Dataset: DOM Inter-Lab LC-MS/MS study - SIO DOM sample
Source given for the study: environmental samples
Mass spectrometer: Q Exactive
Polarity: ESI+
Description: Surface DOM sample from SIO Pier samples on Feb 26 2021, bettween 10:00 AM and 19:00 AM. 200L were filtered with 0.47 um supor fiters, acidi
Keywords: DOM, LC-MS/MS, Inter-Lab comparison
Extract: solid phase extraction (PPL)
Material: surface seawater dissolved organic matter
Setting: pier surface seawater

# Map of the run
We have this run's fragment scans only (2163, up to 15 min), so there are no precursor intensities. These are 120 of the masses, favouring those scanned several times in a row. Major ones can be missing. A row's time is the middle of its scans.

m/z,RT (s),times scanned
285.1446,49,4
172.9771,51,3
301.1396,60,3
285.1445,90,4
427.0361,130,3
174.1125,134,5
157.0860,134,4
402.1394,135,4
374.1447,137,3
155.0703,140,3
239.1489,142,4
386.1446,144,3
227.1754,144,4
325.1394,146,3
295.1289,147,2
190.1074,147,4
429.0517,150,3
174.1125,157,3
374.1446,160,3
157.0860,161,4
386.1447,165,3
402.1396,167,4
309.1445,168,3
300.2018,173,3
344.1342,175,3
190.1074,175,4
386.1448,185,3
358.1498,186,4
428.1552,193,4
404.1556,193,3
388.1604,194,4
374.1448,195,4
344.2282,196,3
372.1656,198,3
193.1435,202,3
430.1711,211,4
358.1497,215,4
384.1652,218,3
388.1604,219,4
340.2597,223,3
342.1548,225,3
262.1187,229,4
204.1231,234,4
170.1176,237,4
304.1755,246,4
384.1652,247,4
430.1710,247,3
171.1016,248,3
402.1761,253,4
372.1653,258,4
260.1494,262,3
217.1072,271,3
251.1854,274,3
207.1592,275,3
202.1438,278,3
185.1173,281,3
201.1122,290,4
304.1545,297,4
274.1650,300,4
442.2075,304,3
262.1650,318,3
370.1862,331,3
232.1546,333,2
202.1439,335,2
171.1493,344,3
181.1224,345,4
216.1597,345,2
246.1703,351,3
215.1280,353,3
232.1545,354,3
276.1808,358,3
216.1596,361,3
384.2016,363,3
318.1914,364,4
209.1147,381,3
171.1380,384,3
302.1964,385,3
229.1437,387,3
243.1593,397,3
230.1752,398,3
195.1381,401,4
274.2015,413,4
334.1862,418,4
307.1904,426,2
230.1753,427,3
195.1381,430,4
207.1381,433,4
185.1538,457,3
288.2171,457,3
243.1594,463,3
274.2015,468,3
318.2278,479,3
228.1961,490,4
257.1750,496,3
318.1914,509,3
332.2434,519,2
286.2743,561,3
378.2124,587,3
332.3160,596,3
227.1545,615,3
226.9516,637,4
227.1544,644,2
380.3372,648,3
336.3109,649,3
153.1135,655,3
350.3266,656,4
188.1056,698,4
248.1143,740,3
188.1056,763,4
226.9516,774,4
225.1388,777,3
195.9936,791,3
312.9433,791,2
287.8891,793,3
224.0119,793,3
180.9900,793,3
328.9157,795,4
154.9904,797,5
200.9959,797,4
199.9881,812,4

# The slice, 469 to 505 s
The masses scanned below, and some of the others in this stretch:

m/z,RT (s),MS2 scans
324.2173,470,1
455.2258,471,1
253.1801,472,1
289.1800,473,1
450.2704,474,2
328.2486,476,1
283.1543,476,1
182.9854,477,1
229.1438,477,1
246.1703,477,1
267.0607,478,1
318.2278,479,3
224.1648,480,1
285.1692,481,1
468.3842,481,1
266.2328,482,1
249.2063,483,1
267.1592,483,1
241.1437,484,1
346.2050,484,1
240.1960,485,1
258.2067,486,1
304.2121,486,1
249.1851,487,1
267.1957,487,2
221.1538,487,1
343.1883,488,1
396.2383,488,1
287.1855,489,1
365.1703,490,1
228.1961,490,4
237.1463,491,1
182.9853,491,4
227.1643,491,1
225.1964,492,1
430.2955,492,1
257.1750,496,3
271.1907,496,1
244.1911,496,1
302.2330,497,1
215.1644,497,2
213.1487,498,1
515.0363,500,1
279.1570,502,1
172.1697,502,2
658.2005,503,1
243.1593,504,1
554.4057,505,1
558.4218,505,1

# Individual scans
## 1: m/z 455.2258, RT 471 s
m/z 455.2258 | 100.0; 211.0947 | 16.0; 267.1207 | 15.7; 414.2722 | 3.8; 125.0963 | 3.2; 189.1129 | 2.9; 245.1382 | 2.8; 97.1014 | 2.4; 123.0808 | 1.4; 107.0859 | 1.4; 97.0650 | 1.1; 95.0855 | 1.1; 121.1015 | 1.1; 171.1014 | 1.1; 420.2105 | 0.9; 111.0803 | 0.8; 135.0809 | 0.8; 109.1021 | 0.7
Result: Tentative composition C21H36NaO9+.
Peaks:
95.0855: C7H11+
97.0650: C6H9O+
97.1014: C7H13+
107.0859: C8H11+
109.1021: C8H13+
111.0803: C7H11O+
121.1015: C9H13+
123.0808: C8H11O+
125.0963: C8H13O+
135.0809: C9H11O+
171.1014: C9H15O3+
189.1129: C9H17O4+
211.0947: C9H16NaO4+
245.1382: C12H21O5+
267.1207: C12H20NaO5+ (C9H16O4 lost)
455.2258: precursor

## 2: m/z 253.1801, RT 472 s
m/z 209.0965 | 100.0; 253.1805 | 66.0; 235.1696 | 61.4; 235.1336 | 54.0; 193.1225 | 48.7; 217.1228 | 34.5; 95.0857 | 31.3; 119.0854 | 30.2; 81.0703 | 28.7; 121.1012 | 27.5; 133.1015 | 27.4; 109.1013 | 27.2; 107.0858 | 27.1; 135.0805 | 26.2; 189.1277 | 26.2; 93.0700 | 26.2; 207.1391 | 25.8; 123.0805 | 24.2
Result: Composition C15H25O3+; not identified further.
Peaks:
81.0703: C6H9+ (C9H16O3 lost)
93.0700: C7H9+ (C8H16O3 lost)
95.0857: C7H11+ (C8H14O3 lost)
107.0858: C8H11+ (C7H14O3 lost)
109.1013: C8H13+ (C7H12O3 lost)
119.0854: C9H11+ (C6H14O3 lost)
121.1012: C9H13+ (C6H12O3 lost)
123.0805: C8H11O+ (C7H14O2 lost)
133.1015: C10H13+ (C5H12O3 lost)
135.0805: C9H11O+ (C6H14O2 lost)
189.1277: C13H17O+
193.1225: C12H17O2+ (C3H8O lost)
207.1391: C13H19O2+ (C2H6O lost)
235.1696: C15H23O2+ (H2O lost)
253.1805: precursor

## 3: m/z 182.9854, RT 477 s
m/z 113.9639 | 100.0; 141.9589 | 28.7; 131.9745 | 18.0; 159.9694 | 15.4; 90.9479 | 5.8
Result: Reads as inorganic or metal-containing ion.

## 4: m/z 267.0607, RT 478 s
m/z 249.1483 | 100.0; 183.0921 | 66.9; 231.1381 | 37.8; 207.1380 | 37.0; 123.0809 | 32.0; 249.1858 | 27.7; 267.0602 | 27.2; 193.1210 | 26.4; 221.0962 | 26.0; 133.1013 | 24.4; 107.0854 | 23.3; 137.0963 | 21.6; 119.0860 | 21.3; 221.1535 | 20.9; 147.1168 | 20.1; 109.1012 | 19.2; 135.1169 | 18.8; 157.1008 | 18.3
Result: Low-mass fragments fit 107.0854 C8H11+. No formula scored well. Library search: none.

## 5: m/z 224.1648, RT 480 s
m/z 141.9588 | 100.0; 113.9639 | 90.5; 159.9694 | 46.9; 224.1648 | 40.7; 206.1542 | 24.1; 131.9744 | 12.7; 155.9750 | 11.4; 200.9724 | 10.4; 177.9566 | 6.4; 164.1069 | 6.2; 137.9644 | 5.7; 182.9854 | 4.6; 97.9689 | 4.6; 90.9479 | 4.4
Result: C13H22NO2+; most likely C13H21NO2 as [M+H]+. No structure assigned. Some main peaks are unassigned, so the spectrum may be mixed.

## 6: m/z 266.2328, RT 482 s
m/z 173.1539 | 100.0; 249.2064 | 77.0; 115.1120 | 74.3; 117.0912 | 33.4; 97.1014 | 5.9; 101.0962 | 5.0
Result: [M+NH4]+ of C13H28O4, probably Tri(propylene glycol) butyl ether, CCCCOCC(C)OCC(C)OCC(C)O.
Peaks:
97.1014: C7H13+
101.0962: C6H13O+
115.1120: C7H15O+ from *C(C)COCCCC
117.0912: C6H13O2+ from *CC(C)OCC(C)O
173.1539: C10H21O2+ from *C(C)COC(C)COCCCC
249.2064: C13H29O4+ (NH3 lost)
Chance of each structure for C13H28O4 [M+NH4]+:
Tri(propylene glycol) butyl ether, CCCCOCC(C)OCC(C)OCC(C)O 0.71
3-[3-(3-butoxypropoxy)propoxy]propan-1-ol, CCCCOCCCOCCCOCCCO 0.08
not listed 0.21

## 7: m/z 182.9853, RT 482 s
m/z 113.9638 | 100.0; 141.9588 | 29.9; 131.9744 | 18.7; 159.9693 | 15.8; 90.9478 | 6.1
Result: Reads as inorganic or metal-containing ion.

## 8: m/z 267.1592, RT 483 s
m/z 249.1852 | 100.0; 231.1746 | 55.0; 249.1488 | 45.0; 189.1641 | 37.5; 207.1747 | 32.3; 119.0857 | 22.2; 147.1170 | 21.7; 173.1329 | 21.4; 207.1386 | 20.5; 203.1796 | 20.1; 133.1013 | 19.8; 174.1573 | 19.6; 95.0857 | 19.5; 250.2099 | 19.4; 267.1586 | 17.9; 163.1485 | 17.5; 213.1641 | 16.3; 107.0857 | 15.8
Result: Composition C15H23O4+; not identified further.
Peaks:
95.0857: C7H11+ (C8H12O4 lost)
107.0857: C8H11+ (C7H12O4 lost)
119.0857: C9H11+ (C6H12O4 lost)
133.1013: C10H13+ (C5H10O4 lost)
147.1170: C11H15+ (C4H8O4 lost)
163.1485: C12H19+ (C3H4O4 lost)
173.1329: C13H17+ (C2H6O4 lost)
189.1641: C14H21+ (CH2O4 lost)
207.1386: C13H19O2+ (C2H4O2 lost)
249.1488: C15H21O3+ (H2O lost)
267.1586: precursor

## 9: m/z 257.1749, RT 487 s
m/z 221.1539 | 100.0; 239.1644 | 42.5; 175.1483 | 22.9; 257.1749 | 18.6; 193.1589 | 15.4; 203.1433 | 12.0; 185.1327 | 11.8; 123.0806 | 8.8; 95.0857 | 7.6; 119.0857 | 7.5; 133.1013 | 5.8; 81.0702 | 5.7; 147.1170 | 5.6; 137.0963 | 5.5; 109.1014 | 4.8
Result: A weak lead: FA 14:2;O2, C14H24O4, [M+H]+.
Peaks:
81.0702: C6H9+ (C8H16O4 lost)
95.0857: C7H11+ (C7H14O4 lost)
109.1014: C8H13+ (C6H12O4 lost)
119.0857: C9H11+
123.0806: C8H11O+ (C6H14O3 lost)
133.1013: C10H13+
137.0963: C9H13O+ (C5H12O3 lost)
147.1170: C11H15+
175.1483: C13H19+
185.1327: C14H17+
193.1589: C13H21O+ (CH2O2 + H2O lost)
203.1433: C14H19O+ (3 H2O lost)
221.1539: C14H21O2+ (2 H2O lost)
239.1644: C14H23O3+ (H2O lost)
257.1749: precursor

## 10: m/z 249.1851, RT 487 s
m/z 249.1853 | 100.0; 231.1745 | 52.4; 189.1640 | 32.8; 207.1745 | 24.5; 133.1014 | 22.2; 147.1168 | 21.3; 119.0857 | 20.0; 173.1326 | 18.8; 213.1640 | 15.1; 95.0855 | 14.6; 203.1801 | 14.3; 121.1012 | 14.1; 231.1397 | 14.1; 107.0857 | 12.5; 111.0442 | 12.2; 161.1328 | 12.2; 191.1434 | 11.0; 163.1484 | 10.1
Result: Composition C16H25O2+; not identified further.
Peaks:
95.0855: C7H11+ (C9H14O2 lost)
107.0857: C8H11+ (C8H14O2 lost)
111.0442: C6H7O2+ (C10H18 lost)
119.0857: C9H11+ (C7H14O2 lost)
121.1012: C9H13+ (C7H12O2 lost)
133.1014: C10H13+ (C6H12O2 lost)
147.1168: C11H15+ (C5H10O2 lost)
161.1328: C12H17+ (C4H8O2 lost)
163.1484: C12H19+ (C4H6O2 lost)
173.1326: C13H17+ (C3H8O2 lost)
189.1640: C14H21+ (C2H4O2 lost)
191.1434: C13H19O+ (C3H6O lost)
203.1801: C15H23+ (CH2O2 lost)
207.1745: C14H23O+ (C2H2O lost)
213.1640: C16H21+ (2 H2O lost)
231.1745: C16H23O+ (H2O lost)
249.1853: precursor

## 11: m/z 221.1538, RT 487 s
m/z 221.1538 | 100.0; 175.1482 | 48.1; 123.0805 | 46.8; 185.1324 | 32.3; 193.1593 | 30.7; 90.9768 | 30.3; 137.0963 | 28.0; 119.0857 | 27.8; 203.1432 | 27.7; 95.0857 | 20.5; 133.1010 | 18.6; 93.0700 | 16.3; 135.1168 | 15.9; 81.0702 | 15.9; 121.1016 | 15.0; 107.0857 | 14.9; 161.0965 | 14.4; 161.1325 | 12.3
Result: Composition C14H21O2+; not identified further.
Peaks:
81.0702: C6H9+ (C8H12O2 lost)
93.0700: C7H9+ (C7H12O2 lost)
95.0857: C7H11+ (C7H10O2 lost)
107.0857: C8H11+ (C6H10O2 lost)
119.0857: C9H11+ (C5H10O2 lost)
121.1016: C9H13+ (C5H8O2 lost)
123.0805: C8H11O+ (C6H10O lost)
133.1010: C10H13+ (C4H8O2 lost)
135.1168: C10H15+ (C4H6O2 lost)
137.0963: C9H13O+ (C5H8O lost)
161.0965: C11H13O+ (C3H8O lost)
161.1325: C12H17+ (C2H4O2 lost)
175.1482: C13H19+ (CH2O2 lost)
185.1324: C14H17+ (2 H2O lost)
193.1593: C13H21O+ (CO lost)
203.1432: C14H19O+ (H2O lost)
221.1538: precursor

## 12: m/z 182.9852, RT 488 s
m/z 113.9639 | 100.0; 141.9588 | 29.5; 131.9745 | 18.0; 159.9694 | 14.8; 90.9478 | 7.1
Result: Reads as inorganic or metal-containing ion.

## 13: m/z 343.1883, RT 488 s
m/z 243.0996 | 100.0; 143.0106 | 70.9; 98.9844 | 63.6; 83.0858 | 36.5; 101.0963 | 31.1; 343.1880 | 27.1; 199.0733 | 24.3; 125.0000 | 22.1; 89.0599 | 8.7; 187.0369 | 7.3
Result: Tentatively bis(2-butoxyethyl) 2-hydroxyethyl phosphate, CCCCOCCOP(=O)(OCCO)OCCOCCCC (C14H31O7P, [M+H]+). Class: Organic phosphoric acids and derivatives.
Peaks:
83.0858: C6H11+
89.0599: C4H9O2+
98.9844: H4O4P+
101.0963: C6H13O+
125.0000: C2H6O4P+
143.0106: C2H8O5P+
187.0369: C4H12O6P+ (C10H20O lost)
199.0733: C6H16O5P+ (C8H16O2 lost)
243.0996: C8H20O6P+ (C6H12O lost)
343.1880: precursor
Chance of each structure for C14H31O7P [M+H]+:
bis(2-butoxyethyl) 2-hydroxyethyl phosphate, CCCCOCCOP(=O)(OCCO)OCCOCCCC 0.63
CCCCOCCOCCOP(=O)(O)OCCOCCCC (in silico) 0.05
not listed 0.32

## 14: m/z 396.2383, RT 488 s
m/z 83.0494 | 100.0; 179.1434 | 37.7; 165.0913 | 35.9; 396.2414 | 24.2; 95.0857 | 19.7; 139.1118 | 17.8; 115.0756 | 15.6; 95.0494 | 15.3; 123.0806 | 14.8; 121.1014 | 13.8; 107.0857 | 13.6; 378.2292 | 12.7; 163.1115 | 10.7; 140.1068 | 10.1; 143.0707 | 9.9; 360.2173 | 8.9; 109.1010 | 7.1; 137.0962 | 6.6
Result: Composition C21H34NO6+; not identified further.
Peaks:
83.0494: C5H7O+
95.0494: C6H7O+
95.0857: C7H11+
107.0857: C8H11+
109.1010: C8H13+
115.0756: C6H11O2+
121.1014: C9H13+
123.0806: C8H11O+
137.0962: C9H13O+
139.1118: C9H15O+
140.1068: C8H14NO+
143.0707: C7H11O3+
163.1115: C11H15O+
165.0913: C10H13O2+
179.1434: C12H19O+
360.2173: C21H30NO4+ (2 H2O lost)
396.2414: precursor

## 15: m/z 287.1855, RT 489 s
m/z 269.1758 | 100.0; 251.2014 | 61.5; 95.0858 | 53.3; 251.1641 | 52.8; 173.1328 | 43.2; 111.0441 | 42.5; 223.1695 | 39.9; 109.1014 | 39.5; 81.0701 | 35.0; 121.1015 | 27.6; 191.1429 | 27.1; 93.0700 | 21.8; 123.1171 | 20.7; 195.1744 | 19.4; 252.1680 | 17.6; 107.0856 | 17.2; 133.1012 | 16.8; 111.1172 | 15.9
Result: Tentatively 4-oxopentadecanedioic acid, O=C(O)CCCCCCCCCCC(=O)CCC(=O)O or a related isomer (C15H26O5, [M+H]+).
Peaks:
81.0701: C6H9+
93.0700: C7H9+ (C8H18O5 lost)
95.0858: C7H11+ (C8H16O5 lost)
107.0856: C8H11+ (C7H16O5 lost)
109.1014: C8H13+ (C7H14O5 lost)
111.0441: C6H7O2+ (C9H20O3 lost)
111.1172: C8H15+ (C7H12O5 lost)
121.1015: C9H13+ (C6H14O5 lost)
123.1171: C9H15+ (C6H12O5 lost)
133.1012: C10H13+
173.1328: C13H17+
191.1429: C13H19O+
195.1744: C13H23O+ (C2H4O4 lost)
223.1695: C14H23O2+ (CH2O2 + H2O lost)
251.1641: C15H23O3+ (2 H2O lost)
269.1758: C15H25O4+ (H2O lost)
Chance of each structure for C15H26O5 [M+H]+:
4-oxopentadecanedioic acid, O=C(O)CCCCCCCCCCC(=O)CCC(=O)O 0.33
not listed 0.67

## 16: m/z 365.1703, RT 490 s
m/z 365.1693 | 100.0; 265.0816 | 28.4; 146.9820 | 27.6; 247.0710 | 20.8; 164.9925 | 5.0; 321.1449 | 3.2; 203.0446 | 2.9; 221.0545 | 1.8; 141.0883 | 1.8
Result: Comes out with scan 13, and together they fit one molecule, C14H31O7P, as [M+H]+ there and [M+Na]+ here. [M+Na]+ of C14H31O7P, probably bis(2-butoxyethyl) 2-hydroxyethyl phosphate, CCCCOCCOP(=O)(OCCO)OCCOCCCC. Class: Organic phosphoric acids and derivatives.
Peaks:
141.0883: C6H14NaO2+
146.9820: C2H5NaO4P+
164.9925: C2H7NaO5P+
203.0446: C6H13NaO4P+ (C8H18O3 lost)
221.0545: C6H15NaO5P+ (C8H16O2 lost)
247.0710: C8H17NaO5P+ (C6H14O2 lost)
265.0816: C8H19NaO6P+ (C6H12O lost)
321.1449: C12H27NaO6P+ (C2H4O lost)
365.1693: precursor
Chance of each structure for C14H31O7P [M+Na]+:
bis(2-butoxyethyl) 2-hydroxyethyl phosphate, CCCCOCCOP(=O)(OCCO)OCCOCCCC 0.74
not listed 0.26

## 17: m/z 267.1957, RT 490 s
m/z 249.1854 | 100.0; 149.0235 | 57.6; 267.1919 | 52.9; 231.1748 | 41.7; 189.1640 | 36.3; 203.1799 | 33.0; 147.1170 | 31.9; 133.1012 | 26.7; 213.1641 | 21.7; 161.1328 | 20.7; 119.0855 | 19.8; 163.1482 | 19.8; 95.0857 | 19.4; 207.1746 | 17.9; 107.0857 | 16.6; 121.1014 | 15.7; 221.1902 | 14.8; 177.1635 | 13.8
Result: Losses from the precursor: H2O to 249.1854, 2 H2O to 231.1748, 3 H2O to 213.1641, CH2O2 + H2O to 203.1799. Low-mass fragments fit 163.1482 C12H19+, 161.1328 C12H17+, 147.1170 C11H15+, 133.1012 C10H13+, 121.1014 C9H13+, 119.0855 C9H11+, 107.0857 C8H11+, 95.0857 C7H11+. No formula scored well. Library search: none.

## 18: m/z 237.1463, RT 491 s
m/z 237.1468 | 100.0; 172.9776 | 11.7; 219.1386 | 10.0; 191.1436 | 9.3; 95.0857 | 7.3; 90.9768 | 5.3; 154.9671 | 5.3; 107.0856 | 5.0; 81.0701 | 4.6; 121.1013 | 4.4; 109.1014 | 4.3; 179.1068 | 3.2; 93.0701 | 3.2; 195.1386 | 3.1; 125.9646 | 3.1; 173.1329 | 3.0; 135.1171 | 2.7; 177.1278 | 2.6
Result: C12H22NaO3+; most likely C12H22O3 as [M+Na]+. No structure assigned. Another ion of the same compound would help confirm this.
Peaks:
81.0701: C6H9+ (C6H13NaO3 lost)
93.0701: C7H9+
95.0857: C7H11+ (C5H11NaO3 lost)
107.0856: C8H11+
109.1014: C8H13+ (C4H9NaO3 lost)
121.1013: C9H13+
135.1171: C10H15+
177.1278: C12H17O+
195.1386: C12H19O2+
237.1468: precursor

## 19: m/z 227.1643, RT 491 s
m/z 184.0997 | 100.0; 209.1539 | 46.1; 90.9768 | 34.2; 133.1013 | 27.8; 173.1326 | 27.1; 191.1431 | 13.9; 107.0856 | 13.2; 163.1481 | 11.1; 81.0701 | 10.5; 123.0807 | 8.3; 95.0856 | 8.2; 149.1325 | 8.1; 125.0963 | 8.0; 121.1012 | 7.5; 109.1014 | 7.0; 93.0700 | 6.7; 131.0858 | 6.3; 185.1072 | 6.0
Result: C13H23O3+; most likely C13H22O3 as [M+H]+. No structure assigned.
Peaks:
81.0701: C6H9+ (C7H14O3 lost)
93.0700: C7H9+ (C6H14O3 lost)
95.0856: C7H11+ (C6H12O3 lost)
107.0856: C8H11+ (C5H12O3 lost)
109.1014: C8H13+ (C5H10O3 lost)
121.1012: C9H13+ (C4H10O3 lost)
123.0807: C8H11O+ (C5H12O2 lost)
125.0963: C8H13O+ (C5H10O2 lost)
131.0858: C10H11+
133.1013: C10H13+
149.1325: C11H17+ (C2H6O3 lost)
163.1481: C12H19+ (CH2O2 + H2O lost)
173.1326: C13H17+ (3 H2O lost)
191.1431: C13H19O+ (2 H2O lost)
209.1539: C13H21O2+ (H2O lost)

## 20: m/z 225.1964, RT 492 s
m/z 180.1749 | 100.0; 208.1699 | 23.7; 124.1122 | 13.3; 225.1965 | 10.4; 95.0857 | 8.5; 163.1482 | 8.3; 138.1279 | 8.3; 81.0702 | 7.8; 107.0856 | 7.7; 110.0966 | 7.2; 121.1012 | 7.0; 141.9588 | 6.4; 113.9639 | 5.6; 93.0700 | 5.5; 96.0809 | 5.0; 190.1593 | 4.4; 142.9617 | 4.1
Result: Composition C13H25N2O+; not identified further.
Peaks:
81.0702: C6H9+ (C7H16N2O lost)
93.0700: C7H9+ (C6H16N2O lost)
95.0857: C7H11+ (C6H14N2O lost)
96.0809: C6H10N+ (C7H15NO lost)
107.0856: C8H11+ (C5H14N2O lost)
110.0966: C7H12N+ (C6H13NO lost)
121.1012: C9H13+ (C4H12N2O lost)
124.1122: C8H14N+ (C5H11NO lost)
138.1279: C9H16N+ (C4H9NO lost)
163.1482: C12H19+ (CH6N2O lost)
180.1749: C12H22N+ (CH3NO lost)
190.1593: C13H20N+ (H2O + NH3 lost)
208.1699: C13H22NO+ (NH3 lost)
225.1965: precursor

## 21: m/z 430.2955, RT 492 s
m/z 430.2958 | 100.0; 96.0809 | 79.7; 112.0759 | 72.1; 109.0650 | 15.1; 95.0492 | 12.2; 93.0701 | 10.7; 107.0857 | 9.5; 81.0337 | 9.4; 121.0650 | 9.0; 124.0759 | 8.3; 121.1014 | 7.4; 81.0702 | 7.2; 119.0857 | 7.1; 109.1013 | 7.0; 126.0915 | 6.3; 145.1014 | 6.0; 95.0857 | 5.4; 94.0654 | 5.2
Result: Composition C26H40NO4+; not identified further.
Peaks:
81.0337: C5H5O+
81.0702: C6H9+
93.0701: C7H9+
94.0654: C6H8N+
95.0492: C6H7O+
95.0857: C7H11+
96.0809: C6H10N+
107.0857: C8H11+
109.0650: C7H9O+
109.1013: C8H13+
112.0759: C6H10NO+
119.0857: C9H11+
121.0650: C8H9O+
121.1014: C9H13+
124.0759: C7H10NO+
126.0915: C7H12NO+
145.1014: C11H13+
430.2958: precursor

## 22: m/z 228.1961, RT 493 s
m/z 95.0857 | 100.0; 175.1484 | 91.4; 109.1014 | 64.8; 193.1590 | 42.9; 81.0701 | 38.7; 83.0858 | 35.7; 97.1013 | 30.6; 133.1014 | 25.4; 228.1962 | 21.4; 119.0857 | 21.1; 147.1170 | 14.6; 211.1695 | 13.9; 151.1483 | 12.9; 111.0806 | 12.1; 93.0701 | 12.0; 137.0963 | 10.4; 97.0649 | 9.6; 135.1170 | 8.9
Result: Composition C13H26NO2+; not identified further.
Peaks:
81.0701: C6H9+ (C7H17NO2 lost)
83.0858: C6H11+ (C7H15NO2 lost)
93.0701: C7H9+
95.0857: C7H11+ (C6H15NO2 lost)
97.0649: C6H9O+ (C7H17NO lost)
97.1013: C7H13+ (C6H13NO2 lost)
109.1014: C8H13+ (C5H13NO2 lost)
111.0806: C7H11O+ (C6H15NO lost)
119.0857: C9H11+
133.1014: C10H13+
135.1170: C10H15+
147.1170: C11H15+
151.1483: C11H19+ (C2H7NO2 lost)
175.1484: C13H19+ (2 H2O + NH3 lost)
193.1590: C13H21O+ (H2O + NH3 lost)
211.1695: C13H23O2+ (NH3 lost)
228.1962: precursor

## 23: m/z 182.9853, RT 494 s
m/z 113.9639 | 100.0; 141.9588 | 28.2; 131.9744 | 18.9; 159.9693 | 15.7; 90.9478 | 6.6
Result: Reads as inorganic or metal-containing ion.

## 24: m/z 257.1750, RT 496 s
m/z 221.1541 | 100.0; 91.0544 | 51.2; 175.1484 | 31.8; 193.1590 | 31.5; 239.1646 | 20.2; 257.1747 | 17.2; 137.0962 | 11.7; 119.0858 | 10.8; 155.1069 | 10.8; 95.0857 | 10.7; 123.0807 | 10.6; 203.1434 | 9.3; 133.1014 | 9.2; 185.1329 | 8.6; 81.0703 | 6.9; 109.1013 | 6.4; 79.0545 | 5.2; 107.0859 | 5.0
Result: A weak lead: FA 14:2;O2, C14H24O4, [M+H]+.
Peaks:
79.0545: C6H7+ (C8H18O4 lost)
81.0703: C6H9+ (C8H16O4 lost)
91.0544: C7H7+
95.0857: C7H11+ (C7H14O4 lost)
107.0859: C8H11+ (C6H14O4 lost)
109.1013: C8H13+ (C6H12O4 lost)
119.0858: C9H11+
123.0807: C8H11O+ (C6H14O3 lost)
133.1014: C10H13+
137.0962: C9H13O+ (C5H12O3 lost)
155.1069: C9H15O2+ (C5H10O2 lost)
175.1484: C13H19+
185.1329: C14H17+
193.1590: C13H21O+ (CH2O2 + H2O lost)
203.1434: C14H19O+ (3 H2O lost)
221.1541: C14H21O2+ (2 H2O lost)
239.1646: C14H23O3+ (H2O lost)
257.1747: precursor

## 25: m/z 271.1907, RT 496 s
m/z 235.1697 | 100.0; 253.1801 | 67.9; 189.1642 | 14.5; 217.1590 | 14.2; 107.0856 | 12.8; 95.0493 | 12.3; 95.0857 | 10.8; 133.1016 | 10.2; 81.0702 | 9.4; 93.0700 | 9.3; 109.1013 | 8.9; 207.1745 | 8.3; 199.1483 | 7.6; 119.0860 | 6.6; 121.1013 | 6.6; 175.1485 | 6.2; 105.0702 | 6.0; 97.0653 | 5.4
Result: A weak lead: FA 15:2;O2, C15H26O4, [M+H]+.
Peaks:
81.0702: C6H9+ (C9H18O4 lost)
93.0700: C7H9+ (C8H18O4 lost)
95.0493: C6H7O+ (C9H20O3 lost)
95.0857: C7H11+ (C8H16O4 lost)
97.0653: C6H9O+ (C9H18O3 lost)
105.0702: C8H9+
107.0856: C8H11+ (C7H16O4 lost)
109.1013: C8H13+ (C7H14O4 lost)
119.0860: C9H11+
121.1013: C9H13+ (C6H14O4 lost)
133.1016: C10H13+
175.1485: C13H19+
189.1642: C14H21+
199.1483: C15H19+
207.1745: C14H23O+ (CH2O2 + H2O lost)
217.1590: C15H21O+ (3 H2O lost)
235.1697: C15H23O2+ (2 H2O lost)
253.1801: C15H25O3+ (H2O lost)

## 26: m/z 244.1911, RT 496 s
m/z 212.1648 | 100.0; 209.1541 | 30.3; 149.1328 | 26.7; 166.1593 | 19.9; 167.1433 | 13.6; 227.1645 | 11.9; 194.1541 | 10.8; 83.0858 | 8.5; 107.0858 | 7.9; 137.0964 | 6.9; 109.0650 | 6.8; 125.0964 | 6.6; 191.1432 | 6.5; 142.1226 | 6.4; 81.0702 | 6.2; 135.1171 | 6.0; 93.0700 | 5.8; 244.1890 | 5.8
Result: Composition C13H26NO3+; not identified further.
Peaks:
81.0702: C6H9+ (C7H17NO3 lost)
83.0858: C6H11+ (C7H15NO3 lost)
93.0700: C7H9+
107.0858: C8H11+
109.0650: C7H9O+
125.0964: C8H13O+ (C5H13NO2 lost)
135.1171: C10H15+
142.1226: C8H16NO+ (C5H10O2 lost)
149.1328: C11H17+
166.1593: C11H20N+ (C2H6O3 lost)
167.1433: C11H19O+ (C2H7NO2 lost)
191.1432: C13H19O+ (2 H2O + NH3 lost)
194.1541: C12H20NO+
209.1541: C13H21O2+ (H2O + NH3 lost)
212.1648: C12H22NO2+ (CH4O lost)
227.1645: C13H23O3+ (NH3 lost)
244.1890: precursor

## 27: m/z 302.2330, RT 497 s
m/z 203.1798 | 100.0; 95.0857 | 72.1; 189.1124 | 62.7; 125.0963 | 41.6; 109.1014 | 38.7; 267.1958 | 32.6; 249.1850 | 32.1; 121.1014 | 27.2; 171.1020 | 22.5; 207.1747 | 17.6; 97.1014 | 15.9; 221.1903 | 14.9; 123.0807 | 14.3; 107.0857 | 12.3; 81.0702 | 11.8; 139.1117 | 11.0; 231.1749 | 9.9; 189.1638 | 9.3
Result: Composition C16H32NO4+; not identified further.
Peaks:
81.0702: C6H9+
95.0857: C7H11+
97.1014: C7H13+
107.0857: C8H11+
109.1014: C8H13+ (C8H19NO4 lost)
121.1014: C9H13+
123.0807: C8H11O+
125.0963: C8H13O+ (C8H19NO3 lost)
139.1117: C9H15O+ (C7H17NO3 lost)
171.1020: C9H15O3+ (C7H17NO lost)
189.1124: C9H17O4+ (C7H15N lost)
189.1638: C14H21+
203.1798: C15H23+
207.1747: C14H23O+
221.1903: C15H25O+
231.1749: C16H23O+
249.1850: C16H25O2+ (2 H2O + NH3 lost)
267.1958: C16H27O3+ (H2O + NH3 lost)

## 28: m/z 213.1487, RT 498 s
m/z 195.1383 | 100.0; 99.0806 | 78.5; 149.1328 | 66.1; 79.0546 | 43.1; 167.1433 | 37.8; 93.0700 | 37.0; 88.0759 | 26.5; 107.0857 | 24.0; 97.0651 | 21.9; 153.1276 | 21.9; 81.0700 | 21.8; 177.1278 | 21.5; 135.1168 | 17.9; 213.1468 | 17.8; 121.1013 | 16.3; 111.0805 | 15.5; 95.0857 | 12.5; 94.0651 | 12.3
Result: C12H21O3+; most likely C12H20O3 as [M+H]+. No structure assigned.
Peaks:
79.0546: C6H7+ (C6H14O3 lost)
81.0700: C6H9+ (C6H12O3 lost)
93.0700: C7H9+ (C5H12O3 lost)
95.0857: C7H11+ (C5H10O3 lost)
97.0651: C6H9O+ (C6H12O2 lost)
99.0806: C6H11O+ (C6H10O2 lost)
107.0857: C8H11+ (C4H10O3 lost)
111.0805: C7H11O+ (C5H10O2 lost)
121.1013: C9H13+ (C3H8O3 lost)
135.1168: C10H15+ (C2H6O3 lost)
149.1328: C11H17+ (CH2O2 + H2O lost)
153.1276: C10H17O+ (C2H4O2 lost)
167.1433: C11H19O+ (CH2O2 lost)
177.1278: C12H17O+ (2 H2O lost)
195.1383: C12H19O2+ (H2O lost)
213.1468: precursor

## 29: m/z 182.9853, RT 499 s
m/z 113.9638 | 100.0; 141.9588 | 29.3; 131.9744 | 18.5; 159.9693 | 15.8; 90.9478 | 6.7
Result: Reads as inorganic or metal-containing ion.

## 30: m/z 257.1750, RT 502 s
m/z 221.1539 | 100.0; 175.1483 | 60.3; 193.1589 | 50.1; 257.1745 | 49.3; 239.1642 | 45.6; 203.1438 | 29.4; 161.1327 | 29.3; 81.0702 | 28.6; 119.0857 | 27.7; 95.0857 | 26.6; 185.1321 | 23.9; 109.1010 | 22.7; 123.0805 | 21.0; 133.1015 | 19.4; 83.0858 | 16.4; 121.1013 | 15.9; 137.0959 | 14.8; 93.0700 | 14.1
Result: A weak lead: FA 14:2;O2, C14H24O4, [M+H]+.
Peaks:
81.0702: C6H9+ (C8H16O4 lost)
83.0858: C6H11+ (C8H14O4 lost)
93.0700: C7H9+ (C7H16O4 lost)
95.0857: C7H11+ (C7H14O4 lost)
109.1010: C8H13+ (C6H12O4 lost)
119.0857: C9H11+
121.1013: C9H13+ (C5H12O4 lost)
123.0805: C8H11O+ (C6H14O3 lost)
133.1015: C10H13+
137.0959: C9H13O+ (C5H12O3 lost)
161.1327: C12H17+
175.1483: C13H19+
185.1321: C14H17+
193.1589: C13H21O+ (CH2O2 + H2O lost)
203.1438: C14H19O+ (3 H2O lost)
221.1539: C14H21O2+ (2 H2O lost)
239.1642: C14H23O3+ (H2O lost)
257.1745: precursor

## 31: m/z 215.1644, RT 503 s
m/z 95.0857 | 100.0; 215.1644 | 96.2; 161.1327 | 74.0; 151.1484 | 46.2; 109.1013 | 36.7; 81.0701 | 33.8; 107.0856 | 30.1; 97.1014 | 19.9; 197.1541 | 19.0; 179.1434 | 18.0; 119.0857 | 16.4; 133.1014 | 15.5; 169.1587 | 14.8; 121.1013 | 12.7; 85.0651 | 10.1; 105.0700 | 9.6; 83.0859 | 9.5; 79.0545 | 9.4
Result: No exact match. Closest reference: 3-Hydroxydecanoic acid, CCCCCCCC(O)CC(=O)O ([M+H]+ 189.1485), shifted by +26.0157 (+C2H2). (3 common, 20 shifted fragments) Ion C12H23O3+, neutral C12H22O3. The link is tentative.
Peaks:
79.0545: C6H7+
81.0701: C6H9+ (C6H14O3 lost)
83.0859: C6H11+ (C6H12O3 lost)
85.0651: C5H9O+ (C7H14O2 lost)
95.0857: C7H11+ (C5H12O3 lost)
97.1014: C7H13+ (C5H10O3 lost)
105.0700: C8H9+
107.0856: C8H11+
109.1013: C8H13+ (C4H10O3 lost)
119.0857: C9H11+
121.1013: C9H13+
133.1014: C10H13+
161.1327: C12H17+ (3 H2O lost)
179.1434: C12H19O+ (2 H2O lost)
215.1644: precursor

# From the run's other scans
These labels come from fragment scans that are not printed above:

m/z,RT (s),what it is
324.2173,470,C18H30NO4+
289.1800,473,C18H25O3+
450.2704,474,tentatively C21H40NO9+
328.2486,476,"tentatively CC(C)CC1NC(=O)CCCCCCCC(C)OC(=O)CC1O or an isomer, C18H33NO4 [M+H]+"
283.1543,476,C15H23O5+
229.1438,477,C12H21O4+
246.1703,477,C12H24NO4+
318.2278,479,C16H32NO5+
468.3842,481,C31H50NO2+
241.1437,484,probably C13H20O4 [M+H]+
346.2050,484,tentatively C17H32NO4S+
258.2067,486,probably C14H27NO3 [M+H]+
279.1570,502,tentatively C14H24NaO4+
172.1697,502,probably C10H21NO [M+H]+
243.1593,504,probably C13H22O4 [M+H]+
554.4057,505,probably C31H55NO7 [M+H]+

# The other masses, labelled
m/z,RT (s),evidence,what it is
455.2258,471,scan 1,tentatively C21H36NaO9+
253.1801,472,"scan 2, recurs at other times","C15H25O3+ (perhaps background, or a peak's tail)"
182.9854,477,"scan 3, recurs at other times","probably an inorganic or metal-containing ion (perhaps background, or a peak's tail)"
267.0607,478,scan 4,unassigned
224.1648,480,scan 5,probably C13H21NO2 [M+H]+ (the spectrum may be mixed)
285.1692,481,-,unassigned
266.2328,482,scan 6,"likely Tri(propylene glycol) butyl ether, C13H28O4 [M+NH4]+, usually a lab contaminant"
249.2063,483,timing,"probably [M+H]+ of the molecule that gives 266.2328 (likely Tri(propylene glycol) butyl ether), usually a lab contaminant"
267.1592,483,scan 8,C15H23O4+
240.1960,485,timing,probably [M+H-H2O]+ of the molecule that gives 258.2067 (C14H27NO3)
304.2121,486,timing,probably [M+NH4]+ of the molecule that gives 287.1855 (tentatively 4-oxopentadecanedioic acid or an isomer)
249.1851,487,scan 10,C16H25O2+
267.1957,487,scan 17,unassigned
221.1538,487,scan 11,C14H21O2+
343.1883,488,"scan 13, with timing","probably [M+H]+ of the molecule that gives 365.1703 (likely bis(2-butoxyethyl) 2-hydroxyethyl phosphate), usually a lab contaminant"
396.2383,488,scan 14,C21H34NO6+
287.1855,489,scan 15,"tentatively 4-oxopentadecanedioic acid or an isomer, C15H26O5 [M+H]+"
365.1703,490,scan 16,"likely bis(2-butoxyethyl) 2-hydroxyethyl phosphate, C14H31O7P [M+Na]+, usually a lab contaminant"
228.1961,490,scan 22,C13H26NO2+
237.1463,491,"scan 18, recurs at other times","probably C12H22O3 [M+Na]+ (perhaps background, or a peak's tail)"
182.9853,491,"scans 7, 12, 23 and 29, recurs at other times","probably an inorganic or metal-containing ion (perhaps background, or a peak's tail)"
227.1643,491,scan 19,probably C13H22O3 [M+H]+
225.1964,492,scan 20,C13H25N2O+
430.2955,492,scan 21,C26H40NO4+
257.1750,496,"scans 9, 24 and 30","tentatively FA 14:2;O2, C14H24O4 [M+H]+"
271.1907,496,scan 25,"tentatively FA 15:2;O2, C15H26O4 [M+H]+"
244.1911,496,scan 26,C13H26NO3+
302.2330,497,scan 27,C16H32NO4+
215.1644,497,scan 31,probably C12H22O3 [M+H]+
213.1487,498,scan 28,probably C12H20O3 [M+H]+
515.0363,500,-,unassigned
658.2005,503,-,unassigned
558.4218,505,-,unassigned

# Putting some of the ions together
- At 482 s, 2 masses probably come from one molecule, likely Tri(propylene glycol) butyl ether (C13H28O4), usually a lab contaminant: 266.2328 [M+NH4]+ and 249.2063 [M+H]+.
- At 486 s, 2 masses probably come from one molecule, C14H27NO3: 258.2067 [M+H]+ and 240.1960 [M+H-H2O]+.
- At 489 s, 2 masses probably come from one molecule, tentatively 4-oxopentadecanedioic acid or an isomer (C15H26O5): 287.1855 [M+H]+ and 304.2121 [M+NH4]+.
- At 490 s, 2 masses probably come from one molecule, likely bis(2-butoxyethyl) 2-hydroxyethyl phosphate (C14H31O7P), usually a lab contaminant: 365.1703 [M+Na]+ and 343.1883 [M+H]+.